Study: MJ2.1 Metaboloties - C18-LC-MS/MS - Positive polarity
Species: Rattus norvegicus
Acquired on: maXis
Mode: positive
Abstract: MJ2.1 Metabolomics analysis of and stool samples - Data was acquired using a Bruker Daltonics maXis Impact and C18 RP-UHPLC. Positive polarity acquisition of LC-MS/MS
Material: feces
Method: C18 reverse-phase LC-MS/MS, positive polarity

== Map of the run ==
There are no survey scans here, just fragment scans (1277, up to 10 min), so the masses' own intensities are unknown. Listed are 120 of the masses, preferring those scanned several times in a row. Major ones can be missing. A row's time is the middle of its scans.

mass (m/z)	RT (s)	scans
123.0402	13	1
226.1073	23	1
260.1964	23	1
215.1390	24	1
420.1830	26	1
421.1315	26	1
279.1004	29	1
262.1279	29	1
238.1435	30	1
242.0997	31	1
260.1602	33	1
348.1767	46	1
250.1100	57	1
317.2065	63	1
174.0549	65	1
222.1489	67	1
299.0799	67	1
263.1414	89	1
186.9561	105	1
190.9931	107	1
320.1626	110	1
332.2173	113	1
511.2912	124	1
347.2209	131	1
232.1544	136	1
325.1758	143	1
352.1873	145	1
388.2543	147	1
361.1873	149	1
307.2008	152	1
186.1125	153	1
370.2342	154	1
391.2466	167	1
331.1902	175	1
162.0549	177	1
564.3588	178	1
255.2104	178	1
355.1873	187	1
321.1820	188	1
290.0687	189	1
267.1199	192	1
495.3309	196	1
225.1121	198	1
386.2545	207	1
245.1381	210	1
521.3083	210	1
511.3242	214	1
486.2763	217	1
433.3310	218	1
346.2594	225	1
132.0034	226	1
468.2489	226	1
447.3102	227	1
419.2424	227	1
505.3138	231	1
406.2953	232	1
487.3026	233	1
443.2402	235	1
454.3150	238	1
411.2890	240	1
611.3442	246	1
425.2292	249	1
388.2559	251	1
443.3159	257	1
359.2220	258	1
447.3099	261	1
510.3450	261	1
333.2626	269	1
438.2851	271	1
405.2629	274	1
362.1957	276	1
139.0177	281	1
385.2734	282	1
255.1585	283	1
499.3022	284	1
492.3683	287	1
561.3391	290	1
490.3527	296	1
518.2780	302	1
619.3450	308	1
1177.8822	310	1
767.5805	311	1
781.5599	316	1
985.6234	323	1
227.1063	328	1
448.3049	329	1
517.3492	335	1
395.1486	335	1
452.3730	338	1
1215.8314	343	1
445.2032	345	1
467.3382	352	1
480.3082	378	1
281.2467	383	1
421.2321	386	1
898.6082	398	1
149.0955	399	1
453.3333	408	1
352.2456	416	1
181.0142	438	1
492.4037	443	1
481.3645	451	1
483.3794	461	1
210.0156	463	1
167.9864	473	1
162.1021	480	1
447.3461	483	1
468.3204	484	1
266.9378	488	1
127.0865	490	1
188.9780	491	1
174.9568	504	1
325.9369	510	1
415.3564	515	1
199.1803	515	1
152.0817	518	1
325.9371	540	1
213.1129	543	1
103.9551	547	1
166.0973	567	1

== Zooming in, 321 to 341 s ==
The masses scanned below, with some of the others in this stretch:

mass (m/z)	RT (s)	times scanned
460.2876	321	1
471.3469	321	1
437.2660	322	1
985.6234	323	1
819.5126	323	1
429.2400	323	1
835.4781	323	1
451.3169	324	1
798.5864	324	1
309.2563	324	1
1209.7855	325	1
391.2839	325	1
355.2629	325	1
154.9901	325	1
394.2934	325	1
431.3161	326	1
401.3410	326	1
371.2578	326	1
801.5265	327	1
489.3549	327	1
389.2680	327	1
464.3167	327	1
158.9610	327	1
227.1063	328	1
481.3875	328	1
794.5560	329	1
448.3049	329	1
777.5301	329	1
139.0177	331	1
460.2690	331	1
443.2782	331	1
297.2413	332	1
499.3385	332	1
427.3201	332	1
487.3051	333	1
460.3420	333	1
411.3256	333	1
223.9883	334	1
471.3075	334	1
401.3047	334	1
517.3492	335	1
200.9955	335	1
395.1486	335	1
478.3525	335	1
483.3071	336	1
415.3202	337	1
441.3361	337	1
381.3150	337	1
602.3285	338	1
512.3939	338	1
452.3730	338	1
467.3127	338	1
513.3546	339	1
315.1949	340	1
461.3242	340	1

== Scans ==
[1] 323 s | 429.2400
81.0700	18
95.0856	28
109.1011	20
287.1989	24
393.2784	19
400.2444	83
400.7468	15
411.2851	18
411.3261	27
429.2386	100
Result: The ion is C24H38KO4+. Another ion of the same compound would help confirm this.

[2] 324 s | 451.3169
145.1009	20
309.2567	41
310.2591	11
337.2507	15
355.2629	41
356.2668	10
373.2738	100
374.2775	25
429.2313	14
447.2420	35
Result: Tentative composition C28H44NaO3+. Another ion of the same compound would help confirm this.
Fragment ions:
- 373.2738 C24H37O3+ loss of C4H7Na
- 355.2629 C24H35O2+ loss of C4H9NaO
- 337.2507 C22H34NaO+ loss of C6H10O2
- 309.2567 C23H33+ loss of C5H11NaO3
- 145.1009 C11H13+

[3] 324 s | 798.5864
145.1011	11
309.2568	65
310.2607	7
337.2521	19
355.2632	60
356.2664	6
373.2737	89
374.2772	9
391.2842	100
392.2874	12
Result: Tentatively 12-Ketolithocholic acid, CC(CCC(=O)O)C1CCC2C3CCC4CC(O)CCC4(C)C3CC(=O)C12C (C24H38O4, [2M+NH4]+). Another ion of the same compound would help confirm this.
Fragment ions:
- 391.2842 C24H39O4+
- 373.2737 C24H37O3+
- 355.2632 C24H35O2+
- 337.2521 C24H33O+
- 309.2568 C23H33+
- 145.1011 C11H13+

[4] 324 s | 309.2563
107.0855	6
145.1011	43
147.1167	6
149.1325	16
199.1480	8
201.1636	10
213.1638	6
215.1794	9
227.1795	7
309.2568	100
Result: Tentative composition C23H33+. Another ion of the same compound would help confirm this.
Fragment ions:
- 309.2568 C23H33+ precursor
- 227.1795 C17H23+ loss of C6H10
- 215.1794 C16H23+ loss of C7H10
- 213.1638 C16H21+ loss of C7H12
- 201.1636 C15H21+ loss of C8H12
- 199.1480 C15H19+ loss of C8H14
- 149.1325 C11H17+ loss of C12H16
- 147.1167 C11H15+ loss of C12H18
- 145.1011 C11H13+ loss of C12H20
- 107.0855 C8H11+

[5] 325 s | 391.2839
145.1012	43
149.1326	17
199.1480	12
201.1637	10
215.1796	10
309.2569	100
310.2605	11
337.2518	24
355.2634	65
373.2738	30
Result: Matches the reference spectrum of 12-Ketolithocholic acid. Formula C24H38O4, ion [M+H]+, structure C1CC2(C)C(CCC3C2CC(=O)C2(C)C(C(C)CCC(=O)O)CCC32)CC1O.
Fragment ions:
- 373.2738 C24H37O3+ loss of H2O
- 355.2634 C24H35O2+ loss of 2 H2O
- 337.2518 C24H33O+ loss of 3 H2O
- 309.2569 C23H33+
- 215.1796 C16H23+ loss of C8H16O4
- 201.1637 C15H21+ loss of C9H18O4
- 199.1480 C15H19+ loss of C9H20O4
- 149.1326 C11H17+
- 145.1012 C11H13+

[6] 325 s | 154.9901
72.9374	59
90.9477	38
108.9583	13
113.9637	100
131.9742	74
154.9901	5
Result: Likely inorganic or metal-containing ion.

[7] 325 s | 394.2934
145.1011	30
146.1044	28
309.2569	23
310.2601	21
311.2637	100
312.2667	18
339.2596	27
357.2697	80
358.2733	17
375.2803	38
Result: Fragments with one fitting formula: 145.1011 C11H13+. No confident formula. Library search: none.

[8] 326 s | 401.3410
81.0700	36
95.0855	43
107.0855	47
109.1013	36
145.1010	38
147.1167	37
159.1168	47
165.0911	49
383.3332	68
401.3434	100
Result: The ion is C27H45O2+.
Fragment ions:
- 401.3434 C27H45O2+ precursor
- 165.0911 C10H13O2+
- 159.1168 C12H15+
- 147.1167 C11H15+
- 145.1010 C11H13+
- 109.1013 C8H13+
- 107.0855 C8H11+
- 95.0855 C7H11+
- 81.0700 C6H9+
Structure candidates for C27H44O2 [M+H]+, most likely first:
- Calcidiol, C=C1CCC(O)CC1=CC=C1CCCC2(C)C1CCC2C(C)CCCC(C)(C)O 17%
- Colestolone, CC(C)CCCC(C)C1CC(=O)C2=C3CCC4CC(O)CCC4(C)C3CCC21C 16%
- 27alpha-Hydroxy-8-dehydrocholesterol, CC(CO)CCCC(C)C1CCC2C3=C(CCC21C)C1(C)CCC(O)CC1=CC3 15%
- cholesta-5,7-dien-3beta,25-diol, CC(CCCC(C)(C)O)C1CCC2C3=CC=C4CC(O)CCC4(C)C3CCC21C 9%
- C=C1CCC(O)CC1=CC=C1CCCC2(C)C1CCC2C(C)CCCC(C)CO 6%
- not listed 37%

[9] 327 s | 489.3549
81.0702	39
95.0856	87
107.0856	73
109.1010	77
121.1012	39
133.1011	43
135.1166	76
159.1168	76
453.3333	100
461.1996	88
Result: Losses from the precursor: 2 H2O to 453.3333. Fragments with one fitting formula: 159.1168 C12H15+, 135.1166 C10H15+, 133.1011 C10H13+, 121.1012 C9H13+, 109.1010 C8H13+, 107.0856 C8H11+, 95.0856 C7H11+, 81.0702 C6H9+. No confident formula. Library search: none.

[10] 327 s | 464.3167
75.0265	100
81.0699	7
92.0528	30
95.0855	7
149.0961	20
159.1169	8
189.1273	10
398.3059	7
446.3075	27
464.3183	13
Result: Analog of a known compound (CSCCNC1CCC2(C)C(C1)CC(O)C1C2CC(O)C2(C)C(C(C)CCC(=O)O)CCC12); mass difference -18.0106, -H2O. That gives C27H46NO3S+. The scaffold is a hypothesis.
Fragment ions:
- 464.3183 C27H46NO3S+ precursor
- 446.3075 C27H44NO2S+ loss of H2O
- 159.1169 C12H15+
- 95.0855 C7H11+
- 92.0528 C3H10NS+
- 81.0699 C6H9+
- 75.0265 C3H7S+

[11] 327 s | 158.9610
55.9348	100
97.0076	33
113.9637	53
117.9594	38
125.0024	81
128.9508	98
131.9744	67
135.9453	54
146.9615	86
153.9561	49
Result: Likely inorganic or metal-containing ion.

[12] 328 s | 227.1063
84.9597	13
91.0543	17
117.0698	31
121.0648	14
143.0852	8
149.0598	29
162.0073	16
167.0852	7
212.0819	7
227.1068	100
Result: The ion is C15H15O2+.
Fragment ions:
- 227.1068 C15H15O2+ precursor
- 167.0852 C13H11+ loss of C2H4O2
- 149.0598 C9H9O2+ loss of C6H6
- 143.0852 C11H11+ loss of C4H4O2
- 121.0648 C8H9O+ loss of C7H6O
- 117.0698 C9H9+ loss of C6H6O2
- 91.0543 C7H7+ loss of C8H8O2

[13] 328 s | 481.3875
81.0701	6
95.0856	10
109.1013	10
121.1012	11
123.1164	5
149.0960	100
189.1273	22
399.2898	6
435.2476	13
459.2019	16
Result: Candidate ion formulas, none certain: C29H53O5+ 0.52. The first would be C29H52O5 as [M+H]+. Under C29H53O5+: fragments: 189.1273 C13H17O+, 149.0960 C10H13O+, 123.1164 C9H15+, 121.1012 C9H13+, 109.1013 C8H13+, 95.0856 C7H11+, 81.0701 C6H9+. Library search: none.

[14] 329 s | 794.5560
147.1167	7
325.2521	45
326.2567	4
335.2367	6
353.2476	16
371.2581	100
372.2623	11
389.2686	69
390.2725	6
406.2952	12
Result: Likely formula C24H36O4 ([2M+NH4]+, ion C48H76NO8+). Another ion of the same compound would help confirm this.
Fragment ions:
- 406.2952 C24H40NO4+
- 389.2686 C24H37O4+
- 371.2581 C24H35O3+
- 353.2476 C24H33O2+
- 335.2367 C24H31O+
- 325.2521 C23H33O+
- 147.1167 C11H15+

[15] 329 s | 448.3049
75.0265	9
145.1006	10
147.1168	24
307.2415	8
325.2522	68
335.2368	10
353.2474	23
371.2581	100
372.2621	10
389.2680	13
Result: Likely formula C26H38O5 ([M+NH4]+, ion C26H42NO5+). Likely class: Steroids and steroid derivatives.
Fragment ions:
- 389.2680 C24H37O4+ loss of C2H5NO
- 371.2581 C24H35O3+ loss of C2H7NO2
- 353.2474 C24H33O2+
- 335.2368 C24H31O+
- 325.2522 C23H33O+ loss of C3H9NO4
- 307.2415 C23H31+
- 147.1168 C11H15+
- 145.1006 C11H13+

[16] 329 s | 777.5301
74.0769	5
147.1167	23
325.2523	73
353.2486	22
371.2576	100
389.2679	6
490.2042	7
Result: Elutes with scan 14, and together they fit one molecule, C24H36O4, as [2M+NH4]+ there and [2M+H]+ here. That would make the ion C48H73O8+.
Fragment ions:
- 389.2679 C24H37O4+
- 371.2576 C24H35O3+
- 353.2486 C24H33O2+
- 325.2523 C23H33O+
- 147.1167 C11H15+

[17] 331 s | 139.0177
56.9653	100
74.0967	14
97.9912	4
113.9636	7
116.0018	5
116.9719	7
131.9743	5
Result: Likely inorganic or metal-containing ion.

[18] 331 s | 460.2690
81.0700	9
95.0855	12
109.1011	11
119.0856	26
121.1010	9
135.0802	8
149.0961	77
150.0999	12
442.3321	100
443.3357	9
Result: Fragments with one fitting formula: 149.0961 C10H13O+, 121.1010 C9H13+, 119.0856 C9H11+, 109.1011 C8H13+, 95.0855 C7H11+, 81.0700 C6H9+. No confident formula. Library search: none.

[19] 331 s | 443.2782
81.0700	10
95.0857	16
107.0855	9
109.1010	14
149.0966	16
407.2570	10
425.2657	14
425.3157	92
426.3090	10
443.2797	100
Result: The ion is C27H39O5+.

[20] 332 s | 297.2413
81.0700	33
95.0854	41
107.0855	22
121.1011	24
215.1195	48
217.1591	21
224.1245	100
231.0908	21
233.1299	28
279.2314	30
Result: Tentative composition C18H33O3+. Some main peaks are unassigned, so the spectrum may be mixed.

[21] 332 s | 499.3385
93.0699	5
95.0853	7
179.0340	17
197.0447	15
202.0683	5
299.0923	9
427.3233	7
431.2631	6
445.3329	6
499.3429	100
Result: Fragments with one fitting formula: 95.0853 C7H11+, 93.0699 C7H9+. No confident formula. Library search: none.

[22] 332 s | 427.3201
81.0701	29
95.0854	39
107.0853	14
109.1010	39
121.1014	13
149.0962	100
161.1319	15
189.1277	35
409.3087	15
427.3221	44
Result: The ion is C28H43O3+.
Fragment ions:
- 427.3221 C28H43O3+ precursor
- 409.3087 C28H41O2+ loss of H2O
- 189.1277 C13H17O+
- 161.1319 C12H17+
- 149.0962 C10H13O+
- 121.1014 C9H13+
- 109.1010 C8H13+
- 107.0853 C8H11+
- 95.0854 C7H11+
- 81.0701 C6H9+

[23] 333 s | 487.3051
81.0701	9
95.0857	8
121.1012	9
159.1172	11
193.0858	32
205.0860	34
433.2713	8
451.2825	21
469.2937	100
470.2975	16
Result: The ion is C29H43O6+.
Fragment ions:
- 469.2937 C29H41O5+ loss of H2O
- 451.2825 C29H39O4+ loss of 2 H2O
- 205.0860 C12H13O3+
- 193.0858 C11H13O3+
- 159.1172 C12H15+
- 121.1012 C9H13+
- 95.0857 C7H11+
- 81.0701 C6H9+

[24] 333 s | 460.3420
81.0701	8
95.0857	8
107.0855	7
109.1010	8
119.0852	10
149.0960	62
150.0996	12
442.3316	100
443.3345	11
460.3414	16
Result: The ion is C28H46NO4+.
Fragment ions:
- 460.3414 C28H46NO4+ precursor
- 442.3316 C28H44NO3+ loss of H2O
- 149.0960 C10H13O+
- 119.0852 C9H11+
- 109.1010 C8H13+
- 107.0855 C8H11+
- 95.0857 C7H11+
- 81.0701 C6H9+

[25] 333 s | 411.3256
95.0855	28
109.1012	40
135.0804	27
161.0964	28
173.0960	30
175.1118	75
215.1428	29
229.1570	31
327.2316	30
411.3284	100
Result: Fragments with one fitting formula: 135.0804 C9H11O+, 109.1012 C8H13+, 95.0855 C7H11+. No confident formula. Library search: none.

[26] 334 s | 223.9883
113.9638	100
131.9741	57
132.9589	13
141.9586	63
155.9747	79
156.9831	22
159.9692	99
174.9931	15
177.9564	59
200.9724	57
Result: Likely inorganic or metal-containing ion.

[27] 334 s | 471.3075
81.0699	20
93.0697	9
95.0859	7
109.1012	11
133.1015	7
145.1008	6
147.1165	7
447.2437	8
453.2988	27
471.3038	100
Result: Losses from the precursor: H2O to 453.2988. Candidate ion formulas, none certain: C22H48O8P+ 0.61; C27H44NaO5+ 0.19. The first would be C22H47O8P as [M+H]+. Under C22H48O8P+: assigned ions: 453.2988 C22H46O7P+, 147.1165 C11H15+, 145.1008 C11H13+, 133.1015 C10H13+, 109.1012 C8H13+, 95.0859 C7H11+, 93.0697 C7H9+, 81.0699 C6H9+. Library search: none.

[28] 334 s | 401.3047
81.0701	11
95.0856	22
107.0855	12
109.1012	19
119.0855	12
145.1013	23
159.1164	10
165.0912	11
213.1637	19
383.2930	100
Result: The ion is C26H41O3+.
Fragment ions:
- 383.2930 C26H39O2+ loss of H2O
- 213.1637 C16H21+ loss of C10H20O3
- 165.0912 C10H13O2+
- 159.1164 C12H15+
- 145.1013 C11H13+
- 119.0855 C9H11+
- 109.1012 C8H13+
- 107.0855 C8H11+
- 95.0856 C7H11+
- 81.0701 C6H9+

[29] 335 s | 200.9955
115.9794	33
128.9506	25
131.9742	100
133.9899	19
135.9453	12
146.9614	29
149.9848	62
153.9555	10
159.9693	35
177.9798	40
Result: Likely inorganic or metal-containing ion.

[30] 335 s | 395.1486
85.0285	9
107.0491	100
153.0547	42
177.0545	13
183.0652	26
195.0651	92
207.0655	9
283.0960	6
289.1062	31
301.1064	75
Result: Tentatively COc1cc(O)c(Cc2ccccc2O)c(O)c1C(=O)CCc1ccc(O)cc1 (C23H22O6, [M+H]+).
Fragment ions:
- 301.1064 C17H17O5+ loss of C6H6O
- 289.1062 C16H17O5+ loss of C7H6O
- 283.0960 C17H15O4+ loss of C6H8O2
- 207.0655 C11H11O4+ loss of C12H12O2
- 195.0651 C10H11O4+
- 183.0652 C9H11O4+
- 177.0545 C10H9O3+
- 153.0547 C8H9O3+
- 107.0491 C7H7O+
- 85.0285 C4H5O2+
Structure candidates for C23H22O6 [M+H]+, most likely first:
- COc1cc(O)c(Cc2ccccc2O)c(O)c1C(=O)CCc1ccc(O)cc1 59%
- not listed 41%

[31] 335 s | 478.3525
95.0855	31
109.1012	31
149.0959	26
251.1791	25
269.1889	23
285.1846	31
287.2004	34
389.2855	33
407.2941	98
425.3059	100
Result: Likely formula C28H44O5 ([M+NH4]+, ion C28H48NO5+). Likely class: Steroids and steroid derivatives.
Fragment ions:
- 425.3059 C28H41O3+ loss of 2 H2O + NH3
- 407.2941 C28H39O2+
- 389.2855 C28H37O+
- 287.2004 C19H27O2+ loss of C9H21NO3
- 251.1791 C19H23+
- 149.0959 C10H13O+
- 109.1012 C8H13+
- 95.0855 C7H11+

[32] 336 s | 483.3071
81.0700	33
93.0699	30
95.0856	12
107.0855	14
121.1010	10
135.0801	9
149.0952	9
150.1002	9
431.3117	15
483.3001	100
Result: Appears at about the same time as scan 31, and together they fit one molecule, C28H44O5, as [M+NH4]+ there and [M+Na]+ here. Without that clue: Fragments with one fitting formula: 121.1010 C9H13+, 107.0855 C8H11+, 95.0856 C7H11+, 93.0699 C7H9+, 81.0700 C6H9+. No confident formula. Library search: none.

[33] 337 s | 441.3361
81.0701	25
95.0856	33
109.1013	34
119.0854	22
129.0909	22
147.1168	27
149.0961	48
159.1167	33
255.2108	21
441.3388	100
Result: The ion is C29H45O3+. Likely class: Prenol lipids.
Fragment ions:
- 441.3388 C29H45O3+ precursor
- 255.2108 C19H27+ loss of C10H18O3
- 159.1167 C12H15+
- 149.0961 C10H13O+
- 147.1168 C11H15+
- 129.0909 C7H13O2+
- 119.0854 C9H11+
- 109.1013 C8H13+
- 95.0856 C7H11+
- 81.0701 C6H9+

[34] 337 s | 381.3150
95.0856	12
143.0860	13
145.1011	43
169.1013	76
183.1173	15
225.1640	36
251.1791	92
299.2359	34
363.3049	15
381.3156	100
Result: The ion is C27H41O+.
Fragment ions:
- 381.3156 C27H41O+ precursor
- 363.3049 C27H39+ loss of H2O
- 299.2359 C21H31O+ loss of C6H10
- 251.1791 C19H23+ loss of C8H18O
- 225.1640 C17H21+ loss of C10H20O
- 183.1173 C14H15+ loss of C13H26O
- 169.1013 C13H13+
- 145.1011 C11H13+
- 143.0860 C11H11+
- 95.0856 C7H11+

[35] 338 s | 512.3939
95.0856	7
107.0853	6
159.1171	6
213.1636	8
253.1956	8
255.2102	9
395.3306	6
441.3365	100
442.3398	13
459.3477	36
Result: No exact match. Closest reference: trihydroxycholestanoic acid, CC(CCCC(C)C1CCC2C3C(O)CC4CC(O)CCC4(C)C3CC(O)C12C)C(=O)O ([M+NH4]+ 468.3684), shifted by +44.0262 (+C2H4O). That gives C29H50O6 ([M+NH4]+). The scaffold is a hypothesis.
Fragment ions:
- 459.3477 C29H47O4+ loss of 2 H2O + NH3
- 441.3365 C29H45O3+
- 255.2102 C19H27+
- 253.1956 C19H25+
- 213.1636 C16H21+
- 159.1171 C12H15+
- 107.0853 C8H11+
- 95.0856 C7H11+

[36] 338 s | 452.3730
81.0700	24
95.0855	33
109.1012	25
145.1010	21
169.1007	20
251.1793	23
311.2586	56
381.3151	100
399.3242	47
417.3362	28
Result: The ion is C27H50NO4+.
Fragment ions:
- 417.3362 C27H45O3+ loss of H2O + NH3
- 399.3242 C27H43O2+ loss of 2 H2O + NH3
- 381.3151 C27H41O+
- 311.2586 C19H35O3+ loss of C8H15NO
- 169.1007 C13H13+
- 145.1010 C11H13+
- 109.1012 C8H13+
- 95.0855 C7H11+
- 81.0700 C6H9+

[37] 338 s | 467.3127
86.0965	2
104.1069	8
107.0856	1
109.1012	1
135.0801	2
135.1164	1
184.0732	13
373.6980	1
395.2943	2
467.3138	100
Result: Fragments with one fitting formula: 135.1164 C10H15+, 109.1012 C8H13+, 107.0856 C8H11+, 104.1069 C5H14NO+, 86.0965 C5H12N+. No confident formula. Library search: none.

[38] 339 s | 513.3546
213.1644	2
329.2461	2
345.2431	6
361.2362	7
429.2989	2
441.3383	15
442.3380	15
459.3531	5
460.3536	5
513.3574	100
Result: Likely formula C30H50O5 ([M+Na]+, ion C30H50NaO5+).
Fragment ions:
- 513.3574 C30H50NaO5+ precursor
- 441.3383 C29H45O3+
- 345.2431 C22H33O3+ loss of C8H17NaO2
- 213.1644 C16H21+
Structure candidates for C30H50O5 [M+Na]+, most likely first:
- Cycloastragenol, CC(C)(O)C1CCC(C)(C2C(O)CC3(C)C4CC(O)C5C(C)(C)C(O)CCC56CC46CCC23C)O1 13%
- CC(C)=CCCC(C)=CC(O)CC(C)=CCCC1(CO)C(CCCO)C(=C(C)C=O)CCC1(C)O 9%
- not listed 78%

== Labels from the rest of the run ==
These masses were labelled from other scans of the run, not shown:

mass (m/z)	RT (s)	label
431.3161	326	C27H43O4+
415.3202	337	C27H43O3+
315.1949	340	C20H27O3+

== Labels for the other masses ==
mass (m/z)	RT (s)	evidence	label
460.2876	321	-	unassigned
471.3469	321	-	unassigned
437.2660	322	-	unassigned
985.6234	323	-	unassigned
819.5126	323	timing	probably [2M+K]+ of the molecule that gives 798.5864 (tentatively 12-Ketolithocholic acid)
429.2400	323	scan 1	probably C24H38KO4+
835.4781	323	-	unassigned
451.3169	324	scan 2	tentatively C28H44NaO3+
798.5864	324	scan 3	tentatively 12-Ketolithocholic acid, C24H38O4 [2M+NH4]+
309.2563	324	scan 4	tentatively C23H33+
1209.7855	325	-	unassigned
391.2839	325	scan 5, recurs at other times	putatively 12-Ketolithocholic acid, C24H38O4 [M+H]+ (perhaps background, or a peak's tail)
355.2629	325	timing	probably [M+H-2H2O]+ of the molecule that gives 798.5864 (tentatively 12-Ketolithocholic acid)
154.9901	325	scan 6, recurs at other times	probably an inorganic or metal-containing ion (perhaps background, or a peak's tail)
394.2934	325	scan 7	unassigned
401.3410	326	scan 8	C27H45O2+
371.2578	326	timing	probably [M+H-H2O]+ of the molecule that gives 794.5560 (C24H36O4)
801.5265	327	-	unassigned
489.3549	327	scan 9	unassigned
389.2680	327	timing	probably [M+H]+ of the molecule that gives 794.5560 (C24H36O4)
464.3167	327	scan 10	C27H46NO3S+
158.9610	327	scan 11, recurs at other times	probably an inorganic or metal-containing ion (perhaps background, or a peak's tail)
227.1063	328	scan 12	C15H15O2+
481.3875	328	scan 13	unassigned
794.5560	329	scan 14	probably C24H36O4 [2M+NH4]+
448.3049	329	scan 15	probably C26H38O5 [M+NH4]+
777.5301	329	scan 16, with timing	probably [2M+H]+ of the molecule that gives 794.5560 (C24H36O4)
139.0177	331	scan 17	probably an inorganic or metal-containing ion
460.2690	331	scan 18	unassigned
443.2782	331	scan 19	probably C27H39O5+
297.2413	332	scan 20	tentatively C18H33O3+ (the spectrum may be mixed)
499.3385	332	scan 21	unassigned
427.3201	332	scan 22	C28H43O3+
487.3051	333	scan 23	C29H43O6+
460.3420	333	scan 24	C28H46NO4+
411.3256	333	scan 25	unassigned
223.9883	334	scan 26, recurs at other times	probably an inorganic or metal-containing ion (perhaps background, or a peak's tail)
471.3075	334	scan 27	unassigned
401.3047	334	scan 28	C26H41O3+
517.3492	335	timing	probably [M+Na]+ of the molecule that gives 512.3939 (C29H50O6)
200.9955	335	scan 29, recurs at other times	probably an inorganic or metal-containing ion (perhaps background, or a peak's tail)
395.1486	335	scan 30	tentatively COc1cc(O)c(Cc2ccccc2O)c(O)c1C(=O)CCc1ccc(O)cc1, C23H22O6 [M+H]+
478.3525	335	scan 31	probably C28H44O5 [M+NH4]+
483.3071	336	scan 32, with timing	probably [M+Na]+ of the molecule that gives 478.3525 (C28H44O5)
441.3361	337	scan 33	C29H45O3+
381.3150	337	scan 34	C27H41O+
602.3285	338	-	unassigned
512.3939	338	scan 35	probably C29H50O6 [M+NH4]+
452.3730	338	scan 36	C27H50NO4+
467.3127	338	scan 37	unassigned
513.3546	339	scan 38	probably C30H50O5 [M+Na]+
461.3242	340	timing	probably [M+H]+ of the molecule that gives 478.3525 (C28H44O5)

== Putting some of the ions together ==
- At 324 s, 3 masses probably come from one molecule, tentatively 12-Ketolithocholic acid (C24H38O4): 798.5864 [2M+NH4]+, 355.2629 [M+H-2H2O]+ and 819.5126 [2M+K]+.
- At 329 s, 4 masses probably come from one molecule, C24H36O4: 794.5560 [2M+NH4]+, 389.2680 [M+H]+, 371.2578 [M+H-H2O]+ and 777.5301 [2M+H]+.
- At 335 s, 3 masses probably come from one molecule, C28H44O5: 478.3525 [M+NH4]+, 461.3242 [M+H]+ and 483.3071 [M+Na]+.
- At 338 s, 2 masses probably come from one molecule, C29H50O6: 512.3939 [M+NH4]+ and 517.3492 [M+Na]+.